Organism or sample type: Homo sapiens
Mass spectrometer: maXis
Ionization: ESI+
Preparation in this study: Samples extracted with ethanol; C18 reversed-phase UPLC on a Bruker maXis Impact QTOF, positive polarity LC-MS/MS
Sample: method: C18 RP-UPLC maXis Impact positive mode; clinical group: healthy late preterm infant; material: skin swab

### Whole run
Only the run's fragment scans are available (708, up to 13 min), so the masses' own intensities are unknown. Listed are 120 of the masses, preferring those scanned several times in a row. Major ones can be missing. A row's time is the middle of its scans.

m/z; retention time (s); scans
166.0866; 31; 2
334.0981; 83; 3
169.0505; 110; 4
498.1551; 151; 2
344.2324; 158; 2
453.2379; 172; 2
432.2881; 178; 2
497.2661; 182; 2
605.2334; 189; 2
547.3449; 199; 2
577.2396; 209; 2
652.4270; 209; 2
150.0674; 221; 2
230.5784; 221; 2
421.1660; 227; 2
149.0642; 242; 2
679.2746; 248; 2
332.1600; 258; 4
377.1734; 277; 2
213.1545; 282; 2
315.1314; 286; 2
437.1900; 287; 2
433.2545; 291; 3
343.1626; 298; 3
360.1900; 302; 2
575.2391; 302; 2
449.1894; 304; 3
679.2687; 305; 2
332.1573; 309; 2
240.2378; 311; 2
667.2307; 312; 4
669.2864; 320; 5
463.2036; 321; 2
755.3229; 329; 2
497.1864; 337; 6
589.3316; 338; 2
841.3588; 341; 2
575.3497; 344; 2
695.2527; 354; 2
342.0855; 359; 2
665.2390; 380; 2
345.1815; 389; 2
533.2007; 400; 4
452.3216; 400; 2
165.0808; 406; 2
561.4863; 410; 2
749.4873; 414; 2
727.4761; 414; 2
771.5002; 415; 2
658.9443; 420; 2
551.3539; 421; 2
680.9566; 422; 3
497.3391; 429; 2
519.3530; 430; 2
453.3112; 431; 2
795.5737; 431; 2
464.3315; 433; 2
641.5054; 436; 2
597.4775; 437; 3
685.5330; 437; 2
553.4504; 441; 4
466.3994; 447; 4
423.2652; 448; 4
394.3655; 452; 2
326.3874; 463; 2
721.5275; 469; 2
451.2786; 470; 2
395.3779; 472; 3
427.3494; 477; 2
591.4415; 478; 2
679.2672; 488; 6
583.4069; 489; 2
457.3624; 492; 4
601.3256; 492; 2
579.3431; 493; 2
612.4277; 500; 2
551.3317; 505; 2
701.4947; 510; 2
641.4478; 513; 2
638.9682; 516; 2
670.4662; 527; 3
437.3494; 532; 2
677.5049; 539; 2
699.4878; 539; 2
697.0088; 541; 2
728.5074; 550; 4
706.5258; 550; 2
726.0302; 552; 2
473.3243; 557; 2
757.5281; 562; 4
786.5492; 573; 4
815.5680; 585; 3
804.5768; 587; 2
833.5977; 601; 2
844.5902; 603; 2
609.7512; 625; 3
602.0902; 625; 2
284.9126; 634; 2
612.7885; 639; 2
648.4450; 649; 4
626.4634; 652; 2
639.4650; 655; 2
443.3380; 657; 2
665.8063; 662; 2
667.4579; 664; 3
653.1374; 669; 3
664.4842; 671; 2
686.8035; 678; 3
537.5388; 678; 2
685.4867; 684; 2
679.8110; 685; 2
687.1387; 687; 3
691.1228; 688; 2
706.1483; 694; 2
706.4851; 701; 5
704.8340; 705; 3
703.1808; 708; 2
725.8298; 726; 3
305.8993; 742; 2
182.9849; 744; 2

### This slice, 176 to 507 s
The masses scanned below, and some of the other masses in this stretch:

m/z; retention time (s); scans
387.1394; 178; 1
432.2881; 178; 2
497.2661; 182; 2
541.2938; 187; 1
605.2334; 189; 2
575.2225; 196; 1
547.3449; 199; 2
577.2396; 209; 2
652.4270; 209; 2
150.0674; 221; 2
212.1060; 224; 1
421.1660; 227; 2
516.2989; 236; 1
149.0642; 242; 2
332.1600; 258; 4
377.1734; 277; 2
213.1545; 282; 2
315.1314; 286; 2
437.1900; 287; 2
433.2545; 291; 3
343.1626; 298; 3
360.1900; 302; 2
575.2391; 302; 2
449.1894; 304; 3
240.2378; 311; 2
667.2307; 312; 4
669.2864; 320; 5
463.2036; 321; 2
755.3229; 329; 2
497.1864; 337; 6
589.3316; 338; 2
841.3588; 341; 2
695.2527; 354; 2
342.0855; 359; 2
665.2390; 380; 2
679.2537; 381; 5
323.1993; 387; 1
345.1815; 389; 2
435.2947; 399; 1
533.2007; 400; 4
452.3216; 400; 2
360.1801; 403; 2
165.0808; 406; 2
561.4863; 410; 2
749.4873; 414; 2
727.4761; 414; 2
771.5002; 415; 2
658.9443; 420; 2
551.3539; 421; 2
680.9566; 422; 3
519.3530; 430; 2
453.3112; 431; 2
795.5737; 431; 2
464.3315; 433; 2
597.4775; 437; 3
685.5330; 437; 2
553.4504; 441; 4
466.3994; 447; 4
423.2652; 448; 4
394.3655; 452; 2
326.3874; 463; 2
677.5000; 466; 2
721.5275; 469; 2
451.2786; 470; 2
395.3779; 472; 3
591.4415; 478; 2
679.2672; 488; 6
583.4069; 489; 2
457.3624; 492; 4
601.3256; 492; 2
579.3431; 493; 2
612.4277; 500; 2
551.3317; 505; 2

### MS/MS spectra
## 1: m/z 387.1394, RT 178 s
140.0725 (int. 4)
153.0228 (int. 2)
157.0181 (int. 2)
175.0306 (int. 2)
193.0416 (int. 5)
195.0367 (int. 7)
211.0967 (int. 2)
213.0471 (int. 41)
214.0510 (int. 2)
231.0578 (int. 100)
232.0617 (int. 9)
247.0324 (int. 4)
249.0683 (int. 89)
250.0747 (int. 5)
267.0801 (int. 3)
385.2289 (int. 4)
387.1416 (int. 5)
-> Likely metal adduct ion. Confidence 0.60.

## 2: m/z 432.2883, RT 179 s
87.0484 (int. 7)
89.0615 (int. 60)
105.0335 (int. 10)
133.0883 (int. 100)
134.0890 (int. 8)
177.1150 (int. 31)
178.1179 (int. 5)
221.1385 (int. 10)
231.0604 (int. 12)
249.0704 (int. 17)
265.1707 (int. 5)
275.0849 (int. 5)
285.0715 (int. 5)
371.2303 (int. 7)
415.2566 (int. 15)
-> Tentative composition C24H38N3O4+. A better scan would help confirm this. Confidence 0.72.
Peak formulas, by exact mass: 415.2566: C24H35N2O4+ (loss of NH3) | 371.2303: C22H31N2O3+ (loss of C2H7NO) | 105.0335: C7H5O+

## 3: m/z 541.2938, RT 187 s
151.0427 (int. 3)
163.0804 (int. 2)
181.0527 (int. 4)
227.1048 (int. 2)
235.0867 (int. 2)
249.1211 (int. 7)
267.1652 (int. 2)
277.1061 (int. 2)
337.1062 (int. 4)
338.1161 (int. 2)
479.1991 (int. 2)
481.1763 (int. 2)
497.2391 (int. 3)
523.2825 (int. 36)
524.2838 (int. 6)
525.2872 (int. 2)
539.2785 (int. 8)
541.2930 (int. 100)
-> Precursor loses H2O to 523.2825. Candidate ion formulas, none certain: C30H41N2O7+, score 0.36; C28H42N2NaO7+, score 0.26. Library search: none.

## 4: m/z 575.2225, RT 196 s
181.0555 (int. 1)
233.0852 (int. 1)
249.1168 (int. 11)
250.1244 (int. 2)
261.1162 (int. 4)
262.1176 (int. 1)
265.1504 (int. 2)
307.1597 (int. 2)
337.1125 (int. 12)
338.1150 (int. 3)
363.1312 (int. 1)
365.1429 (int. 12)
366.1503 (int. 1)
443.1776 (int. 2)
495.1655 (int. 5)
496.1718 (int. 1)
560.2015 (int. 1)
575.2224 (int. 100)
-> Tentative composition C31H36NaO9+. A better scan would help confirm this.

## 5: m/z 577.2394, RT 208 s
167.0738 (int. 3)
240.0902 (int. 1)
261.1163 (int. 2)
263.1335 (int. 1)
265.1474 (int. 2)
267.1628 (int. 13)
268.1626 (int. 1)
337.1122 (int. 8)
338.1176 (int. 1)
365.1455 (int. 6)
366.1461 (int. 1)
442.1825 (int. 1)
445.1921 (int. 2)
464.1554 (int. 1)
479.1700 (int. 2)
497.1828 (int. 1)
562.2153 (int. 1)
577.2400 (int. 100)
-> Candidate ion formulas, none certain: C27H37N4O8S+, score 0.19; C28H38ClN4O7+, score 0.10. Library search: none.

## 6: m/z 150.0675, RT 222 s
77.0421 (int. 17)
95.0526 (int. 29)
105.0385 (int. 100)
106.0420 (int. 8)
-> Likely formula C7H7N3O ([M+H]+, ion C7H8N3O+). Much of the strong signal is not assigned to this ion.

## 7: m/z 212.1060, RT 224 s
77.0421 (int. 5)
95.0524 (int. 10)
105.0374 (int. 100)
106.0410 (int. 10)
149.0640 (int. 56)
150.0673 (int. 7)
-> Candidate ion formulas, none certain: C6H18N3O3S+, score 0.43. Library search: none.

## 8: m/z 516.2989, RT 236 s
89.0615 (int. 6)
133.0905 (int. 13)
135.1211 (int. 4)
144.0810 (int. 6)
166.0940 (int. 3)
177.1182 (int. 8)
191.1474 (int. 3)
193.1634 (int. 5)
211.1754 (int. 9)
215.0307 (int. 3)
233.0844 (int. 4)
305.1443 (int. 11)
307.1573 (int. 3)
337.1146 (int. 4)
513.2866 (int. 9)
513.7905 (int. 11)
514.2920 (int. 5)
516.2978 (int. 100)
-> [M+H]+ of C26H45NO7S; a weak lead is Taurocholic acid, CC(CCC(=O)NCCS(=O)(=O)O)C1CCC2C3C(O)CC4CC(O)CCC4(C)C3CC(O)C12C or something close to it. A better scan would help confirm this. Confidence 0.54.
Peak formulas, by exact mass: 305.1443: C14H25O5S+ | 233.0844: C10H17O4S+ | 191.1474: C10H23OS+ | 144.0810: C10H10N+

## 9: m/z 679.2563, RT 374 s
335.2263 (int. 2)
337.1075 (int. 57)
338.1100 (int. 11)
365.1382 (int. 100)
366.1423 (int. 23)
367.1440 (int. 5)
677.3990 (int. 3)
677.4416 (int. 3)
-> Likely formula C19H20O5 ([2M+Na]+, ion C38H40NaO10+). This ion alone may not settle the call. Confidence 0.74.

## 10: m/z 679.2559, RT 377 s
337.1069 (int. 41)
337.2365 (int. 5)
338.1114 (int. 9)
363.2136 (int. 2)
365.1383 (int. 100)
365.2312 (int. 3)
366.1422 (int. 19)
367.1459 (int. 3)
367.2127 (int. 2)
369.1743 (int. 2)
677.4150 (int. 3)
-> Likely formula C19H20O5 ([2M+Na]+, ion C38H40NaO10+). This ion alone may not settle the call. Confidence 0.74.

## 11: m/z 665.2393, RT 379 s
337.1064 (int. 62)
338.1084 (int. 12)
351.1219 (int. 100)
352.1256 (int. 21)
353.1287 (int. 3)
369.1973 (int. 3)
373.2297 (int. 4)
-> Candidate ion formulas, none certain: C27H41N2O17+, score 0.08. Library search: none.

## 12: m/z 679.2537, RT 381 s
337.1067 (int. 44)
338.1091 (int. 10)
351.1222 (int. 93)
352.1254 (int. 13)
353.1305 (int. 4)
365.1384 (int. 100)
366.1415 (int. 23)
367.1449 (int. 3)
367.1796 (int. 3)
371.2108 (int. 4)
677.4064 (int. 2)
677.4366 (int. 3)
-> Tentative composition C38H40NaO10+. Confidence 0.60.
Peak formulas, by exact mass: 371.2108: C19H31O7+

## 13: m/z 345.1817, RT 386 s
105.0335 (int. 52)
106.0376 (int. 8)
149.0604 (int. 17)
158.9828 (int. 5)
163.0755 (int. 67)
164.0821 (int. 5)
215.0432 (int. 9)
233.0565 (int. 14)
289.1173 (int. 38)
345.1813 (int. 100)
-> Likely formula C15H31O5P ([M+Na]+, ion C15H31NaO5P+). A better scan would help confirm this. Confidence 0.73.
Peak formulas, by exact mass: 345.1813: precursor | 289.1173: C11H23NaO5P+ (loss of C4H8) | 233.0565: C7H15NaO5P+ (loss of C8H16) | 215.0432: C7H13NaO4P+ (loss of C8H18O) | 163.0755: C10H11O2+ | 149.0604: C9H9O2+ | 105.0335: C7H5O+
Ranked candidates for C15H31O5P [M+Na]+: butyl 3-dibutoxyphosphorylpropanoate, CCCCOC(=O)CCP(=O)(OCCCC)OCCCC: 0.33 | butyl 2-dibutoxyphosphorylpropanoate, CCCCOC(=O)C(C)P(=O)(OCCCC)OCCCC: 0.05 | none of these: 0.62

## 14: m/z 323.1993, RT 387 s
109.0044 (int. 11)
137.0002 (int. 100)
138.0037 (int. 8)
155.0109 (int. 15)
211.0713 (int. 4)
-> Comes out with scan 13, and together they fit one molecule, C15H31O5P, as [M+Na]+ there and [M+H]+ here. Likely butyl 3-dibutoxyphosphorylpropanoate, CCCCOC(=O)CCP(=O)(OCCCC)OCCCC (C15H31O5P, [M+H]+). Confidence 0.72.
Peak formulas, by exact mass: 211.0713: C7H16O5P+ (loss of C8H16) | 155.0109: C3H8O5P+ (loss of C12H24) | 137.0002: C3H6O4P+ (loss of C12H26O) | 109.0044: C2H6O3P+
Ranked candidates for C15H31O5P [M+H]+: butyl 3-dibutoxyphosphorylpropanoate, CCCCOC(=O)CCP(=O)(OCCCC)OCCCC: 0.72 | none of these: 0.28

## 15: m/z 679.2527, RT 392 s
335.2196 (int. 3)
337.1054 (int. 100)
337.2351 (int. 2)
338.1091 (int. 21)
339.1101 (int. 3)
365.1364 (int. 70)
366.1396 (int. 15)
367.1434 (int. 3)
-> Likely formula C19H20O5 ([2M+Na]+, ion C38H40NaO10+). This ion alone may not settle the call. Confidence 0.77.

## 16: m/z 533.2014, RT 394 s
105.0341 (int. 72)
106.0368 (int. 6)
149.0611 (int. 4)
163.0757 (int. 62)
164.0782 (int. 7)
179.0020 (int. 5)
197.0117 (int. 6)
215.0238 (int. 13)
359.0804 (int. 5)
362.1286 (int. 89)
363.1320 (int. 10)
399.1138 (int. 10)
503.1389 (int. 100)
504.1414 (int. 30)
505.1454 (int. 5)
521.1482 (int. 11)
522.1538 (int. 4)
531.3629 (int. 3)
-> Tentative composition C26H26FN8O4+. The call may need more than this one scan. Confidence 0.77.

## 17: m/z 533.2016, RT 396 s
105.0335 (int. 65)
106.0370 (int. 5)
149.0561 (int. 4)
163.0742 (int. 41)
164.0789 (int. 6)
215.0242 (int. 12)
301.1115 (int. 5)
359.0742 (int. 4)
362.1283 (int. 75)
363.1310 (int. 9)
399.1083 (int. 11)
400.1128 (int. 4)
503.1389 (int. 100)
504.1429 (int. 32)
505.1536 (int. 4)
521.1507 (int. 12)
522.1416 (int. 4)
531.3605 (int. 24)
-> Tentative composition C26H26FN8O4+. The call may need more than this one scan. Confidence 0.74.
Ranked candidates for C26H25FN8O4 [M+H]+: C#CCN(Cc1cc2c(=O)[nH]c(C)nc2cc1C)c1ccc(C(=O)NC(CCc2nn[nH]n2)C(=O)O)c(F)c1: 0.50 | none of these: 0.50

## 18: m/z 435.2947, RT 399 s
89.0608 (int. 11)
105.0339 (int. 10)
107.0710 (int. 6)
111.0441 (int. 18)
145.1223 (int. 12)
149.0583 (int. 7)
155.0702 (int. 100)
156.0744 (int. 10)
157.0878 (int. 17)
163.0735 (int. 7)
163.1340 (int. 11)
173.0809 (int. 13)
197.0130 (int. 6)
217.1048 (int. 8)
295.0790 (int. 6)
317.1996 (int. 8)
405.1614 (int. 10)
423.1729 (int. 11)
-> C22H42O8, [M+H]+: Bis[2-(2-butoxyethoxy)ethyl] hexandioate or an isomer (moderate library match). CCCCOCCOCCOC(=O)CCCCC(=O)OCCOCCOCCCC.
Peak formulas, by exact mass: 317.1996: C16H29O6+ (loss of C6H14O2) | 173.0809: C8H13O4+ | 163.1340: C8H19O3+ | 157.0878: C8H13O3+ | 155.0702: C8H11O3+ | 145.1223: C8H17O2+ | 111.0441: C6H7O2+ | 107.0710: C4H11O3+ | 89.0608: C4H9O2+

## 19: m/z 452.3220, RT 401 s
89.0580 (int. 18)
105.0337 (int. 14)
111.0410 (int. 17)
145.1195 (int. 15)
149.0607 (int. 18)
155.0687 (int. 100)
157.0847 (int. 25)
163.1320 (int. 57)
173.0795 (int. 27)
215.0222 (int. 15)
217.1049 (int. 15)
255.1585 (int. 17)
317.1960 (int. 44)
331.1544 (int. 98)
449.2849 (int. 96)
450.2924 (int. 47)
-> Comes out with scan 18, and together they fit one molecule, C22H42O8, as [M+H]+ there and [M+NH4]+ here. Tentatively Bis[2-(2-butoxyethoxy)ethyl] hexandioate, CCCCOCCOCCOC(=O)CCCCC(=O)OCCOCCOCCCC (C22H42O8, [M+NH4]+). Much of the strong signal is not assigned to this ion.

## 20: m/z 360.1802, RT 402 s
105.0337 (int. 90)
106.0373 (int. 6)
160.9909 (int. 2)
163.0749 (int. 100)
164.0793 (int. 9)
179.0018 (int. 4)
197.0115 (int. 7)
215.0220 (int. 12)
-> Tentatively Di(propylene glycol) dibenzoate, CC(COCC(C)OC(=O)c1ccccc1)OC(=O)c1ccccc1 (C20H22O5, [M+NH4]+). Confidence 0.62. Likely class: Benzene and substituted derivatives.
Peak formulas, by exact mass: 163.0749: C10H11O2+ (loss of C10H15NO3) | 105.0337: C7H5O+
Ranked candidates for C20H22O5 [M+NH4]+: Di(propylene glycol) dibenzoate, CC(COCC(C)OC(=O)c1ccccc1)OC(=O)c1ccccc1: 0.62 | 2-(2-benzoyloxypropoxy)propyl benzoate, CC(COC(=O)c1ccccc1)OCC(C)OC(=O)c1ccccc1: 0.14 | 2-(1-benzoyloxypropan-2-yloxy)propyl benzoate, CC(COC(=O)c1ccccc1)OC(C)COC(=O)c1ccccc1: 0.06 | 3-(3-benzoyloxypropoxy)propyl benzoate, O=C(OCCCOCCCOC(=O)c1ccccc1)c1ccccc1: 0.04 | none of these: 0.14

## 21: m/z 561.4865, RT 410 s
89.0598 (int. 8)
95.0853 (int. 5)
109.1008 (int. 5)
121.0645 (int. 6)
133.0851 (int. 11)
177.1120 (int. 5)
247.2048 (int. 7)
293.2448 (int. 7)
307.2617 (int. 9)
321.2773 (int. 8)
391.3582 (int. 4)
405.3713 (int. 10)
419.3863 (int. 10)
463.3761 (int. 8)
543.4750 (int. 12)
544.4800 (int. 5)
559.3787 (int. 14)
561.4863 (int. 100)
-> The ion is C36H65O4+. Confidence 0.94.
Peak formulas, by exact mass: 561.4863: precursor | 543.4750: C36H63O3+ (loss of H2O) | 463.3761: C29H51O4+ (loss of C7H14) | 419.3863: C28H51O2+ (loss of C8H14O2) | 405.3713: C27H49O2+ (loss of C9H16O2) | 391.3582: C26H47O2+ (loss of C10H18O2) | 321.2773: C21H37O2+ | 307.2617: C20H35O2+ | 293.2448: C19H33O2+ | 247.2048: C17H27O+ | 121.0645: C8H9O+ | 109.1008: C8H13+ | 95.0853: C7H11+

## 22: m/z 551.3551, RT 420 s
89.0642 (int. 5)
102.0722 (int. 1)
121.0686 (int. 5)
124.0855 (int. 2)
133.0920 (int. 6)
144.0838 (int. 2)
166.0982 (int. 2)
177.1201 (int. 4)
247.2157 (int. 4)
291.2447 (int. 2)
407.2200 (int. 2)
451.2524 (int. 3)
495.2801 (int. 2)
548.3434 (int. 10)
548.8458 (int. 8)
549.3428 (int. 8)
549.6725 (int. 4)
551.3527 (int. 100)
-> Tentative composition C29H52NaO8+. This ion alone may not settle the call.

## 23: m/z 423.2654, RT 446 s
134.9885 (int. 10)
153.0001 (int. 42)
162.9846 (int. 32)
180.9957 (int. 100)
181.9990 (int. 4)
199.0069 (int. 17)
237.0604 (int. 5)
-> Candidate ion formulas, none certain: C23H39N2O3S+, score 0.11. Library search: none.

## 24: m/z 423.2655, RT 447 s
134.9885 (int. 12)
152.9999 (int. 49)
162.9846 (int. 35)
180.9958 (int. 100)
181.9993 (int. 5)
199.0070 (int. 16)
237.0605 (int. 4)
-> Candidate ion formulas, none certain: C23H39N2O3S+, score 0.11. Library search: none.

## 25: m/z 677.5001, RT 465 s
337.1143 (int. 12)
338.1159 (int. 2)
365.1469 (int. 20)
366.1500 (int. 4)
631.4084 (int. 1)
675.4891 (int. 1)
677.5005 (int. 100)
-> Tentative composition C40H69O8+. This ion alone may not settle the call.

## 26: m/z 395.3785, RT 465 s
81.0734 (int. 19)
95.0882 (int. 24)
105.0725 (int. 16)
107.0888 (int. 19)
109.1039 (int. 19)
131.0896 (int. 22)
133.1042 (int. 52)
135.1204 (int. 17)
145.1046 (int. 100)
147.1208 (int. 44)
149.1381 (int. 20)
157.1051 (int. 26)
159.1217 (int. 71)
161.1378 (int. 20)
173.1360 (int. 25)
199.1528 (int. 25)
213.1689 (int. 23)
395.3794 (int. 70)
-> Small ions: 149.1381 C5H17N4O+. No formula scored well. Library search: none.

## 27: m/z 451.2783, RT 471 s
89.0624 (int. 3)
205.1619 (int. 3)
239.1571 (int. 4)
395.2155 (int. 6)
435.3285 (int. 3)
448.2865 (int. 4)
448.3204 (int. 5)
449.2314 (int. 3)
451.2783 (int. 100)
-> Tentative composition C27H40NaO4+. This ion alone may not settle the call.

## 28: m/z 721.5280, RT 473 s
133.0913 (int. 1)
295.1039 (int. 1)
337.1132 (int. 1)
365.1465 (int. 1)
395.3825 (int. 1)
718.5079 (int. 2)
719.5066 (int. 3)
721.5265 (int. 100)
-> Tentative composition C40H74NaO9+. This ion alone may not settle the call.

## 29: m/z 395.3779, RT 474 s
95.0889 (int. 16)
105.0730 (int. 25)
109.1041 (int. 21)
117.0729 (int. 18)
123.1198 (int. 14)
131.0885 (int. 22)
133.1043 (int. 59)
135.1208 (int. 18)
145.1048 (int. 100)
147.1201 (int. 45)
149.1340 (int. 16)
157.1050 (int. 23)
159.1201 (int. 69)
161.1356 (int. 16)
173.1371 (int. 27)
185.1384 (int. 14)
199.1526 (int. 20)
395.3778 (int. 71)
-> Small ions: 149.1340 C11H17+. No formula scored well. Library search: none.

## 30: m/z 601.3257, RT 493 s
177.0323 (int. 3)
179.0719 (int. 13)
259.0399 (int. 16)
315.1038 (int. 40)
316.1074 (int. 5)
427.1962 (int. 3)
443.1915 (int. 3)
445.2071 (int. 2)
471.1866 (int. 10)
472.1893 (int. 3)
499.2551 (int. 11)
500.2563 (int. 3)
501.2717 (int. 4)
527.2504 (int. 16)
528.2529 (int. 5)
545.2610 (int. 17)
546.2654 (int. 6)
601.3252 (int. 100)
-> Precursor loses C4H8 to 545.2610. Candidate ion formulas, none certain: C30H49O12+, score 0.16. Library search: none.

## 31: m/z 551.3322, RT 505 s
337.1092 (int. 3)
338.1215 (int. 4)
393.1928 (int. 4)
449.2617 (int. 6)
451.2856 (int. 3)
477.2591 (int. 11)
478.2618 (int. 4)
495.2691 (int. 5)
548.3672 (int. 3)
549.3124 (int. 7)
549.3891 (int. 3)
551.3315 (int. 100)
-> Likely formula C33H43FN2O4 ([M+H]+, ion C33H44FN2O4+). A better scan would help confirm this. Confidence 0.70.
Peak formulas, by exact mass: 551.3315: precursor | 495.2691: C29H36FN2O4+ (loss of C4H8) | 477.2591: C29H34FN2O3+ (loss of C4H10O) | 451.2856: C29H39O4+ (loss of C4H5FN2) | 338.1215: C20H17FNO3+
Ranked candidates for C33H43FN2O4 [M+H]+: Cc1nc2c(cc(C3CCC(C)(C)CC3)n2C)c(-c2cc(F)c3c(c2C)CCCO3)c1C(OC(C)(C)C)C(=O)O: 0.27 | none of these: 0.73

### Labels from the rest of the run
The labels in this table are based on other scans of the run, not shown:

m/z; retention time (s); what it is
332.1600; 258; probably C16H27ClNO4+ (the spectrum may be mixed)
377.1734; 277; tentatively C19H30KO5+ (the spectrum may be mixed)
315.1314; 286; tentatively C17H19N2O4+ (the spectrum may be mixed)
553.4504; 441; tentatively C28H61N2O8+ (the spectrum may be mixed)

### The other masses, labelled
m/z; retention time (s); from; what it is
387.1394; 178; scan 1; probably a metal adduct ion
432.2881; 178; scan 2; tentatively C24H38N3O4+
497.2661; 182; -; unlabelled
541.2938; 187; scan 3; unlabelled
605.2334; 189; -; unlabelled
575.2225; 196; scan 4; tentatively C31H36NaO9+
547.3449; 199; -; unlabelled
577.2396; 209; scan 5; unlabelled
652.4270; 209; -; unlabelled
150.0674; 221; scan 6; probably C7H7N3O [M+H]+ (the spectrum may be mixed)
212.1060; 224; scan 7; unlabelled
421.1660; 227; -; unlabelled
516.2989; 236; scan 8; tentatively Taurocholic acid or an isomer, C26H45NO7S [M+H]+, though it lies in a PEG-type series
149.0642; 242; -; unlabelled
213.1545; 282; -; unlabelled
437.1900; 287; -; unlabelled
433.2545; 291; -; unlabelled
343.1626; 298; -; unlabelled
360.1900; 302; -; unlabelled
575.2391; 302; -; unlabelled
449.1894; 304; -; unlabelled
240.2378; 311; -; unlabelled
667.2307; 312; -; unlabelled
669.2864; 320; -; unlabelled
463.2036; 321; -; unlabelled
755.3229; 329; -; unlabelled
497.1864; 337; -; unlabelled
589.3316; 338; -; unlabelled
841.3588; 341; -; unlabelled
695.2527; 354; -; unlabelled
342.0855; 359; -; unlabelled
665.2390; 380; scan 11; unlabelled
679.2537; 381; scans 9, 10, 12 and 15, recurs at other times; probably C19H20O5 [2M+Na]+ (perhaps background, or a peak's tail)
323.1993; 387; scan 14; likely butyl 3-dibutoxyphosphorylpropanoate, C15H31O5P [M+H]+, usually a lab contaminant
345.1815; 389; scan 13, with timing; probably [M+Na]+ of the molecule that gives 323.1993 (likely butyl 3-dibutoxyphosphorylpropanoate), usually a lab contaminant
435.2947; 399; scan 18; tentatively Bis[2-(2-butoxyethoxy)ethyl] hexandioate or an isomer, C22H42O8 [M+H]+, usually a lab contaminant
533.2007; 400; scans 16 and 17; tentatively C26H26FN8O4+
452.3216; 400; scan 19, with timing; probably [M+NH4]+ of the molecule that gives 435.2947 (tentatively Bis[2-(2-butoxyethoxy)ethyl] hexandioate or an isomer), usually a lab contaminant
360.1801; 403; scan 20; tentatively Di(propylene glycol) dibenzoate, C20H22O5 [M+NH4]+, usually a lab contaminant
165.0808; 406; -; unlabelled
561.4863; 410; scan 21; C36H65O4+
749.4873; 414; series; likely a PEG-type polymer or detergent, in a series with steps of C2H4O
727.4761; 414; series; likely a PEG-type polymer or detergent, in a series with steps of C2H4O
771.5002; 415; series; likely a PEG-type polymer or detergent, in a series with steps of C2H4O
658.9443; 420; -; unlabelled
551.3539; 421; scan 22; tentatively C29H52NaO8+
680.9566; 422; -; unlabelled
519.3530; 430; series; likely a PEG-type polymer or detergent, in a series with steps of C2H4O
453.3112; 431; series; likely a PEG-type polymer or detergent, in a series with steps of C2H4O
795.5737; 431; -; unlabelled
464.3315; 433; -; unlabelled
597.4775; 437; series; likely a PEG-type polymer or detergent, in a series with steps of C2H4O
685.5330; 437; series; likely a PEG-type polymer or detergent, in a series with steps of C2H4O
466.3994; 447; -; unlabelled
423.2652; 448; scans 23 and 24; unlabelled
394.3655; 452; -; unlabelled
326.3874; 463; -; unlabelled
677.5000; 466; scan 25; tentatively C40H69O8+
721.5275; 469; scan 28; tentatively C40H74NaO9+
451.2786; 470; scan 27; tentatively C27H40NaO4+
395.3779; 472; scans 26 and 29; unlabelled
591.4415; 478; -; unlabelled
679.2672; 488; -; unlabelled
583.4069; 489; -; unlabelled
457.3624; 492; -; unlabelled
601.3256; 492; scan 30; unlabelled
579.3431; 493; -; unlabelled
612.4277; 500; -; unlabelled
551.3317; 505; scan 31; probably C33H43FN2O4 [M+H]+

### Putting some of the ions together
- At 387 s, 2 masses probably come from one molecule, likely butyl 3-dibutoxyphosphorylpropanoate (C15H31O5P), usually a lab contaminant: 323.1993 [M+H]+ and 345.1815 [M+Na]+.
- At 399 s, 2 masses probably come from one molecule, tentatively Bis[2-(2-butoxyethoxy)ethyl] hexandioate or an isomer (C22H42O8), usually a lab contaminant: 435.2947 [M+H]+ and 452.3216 [M+NH4]+.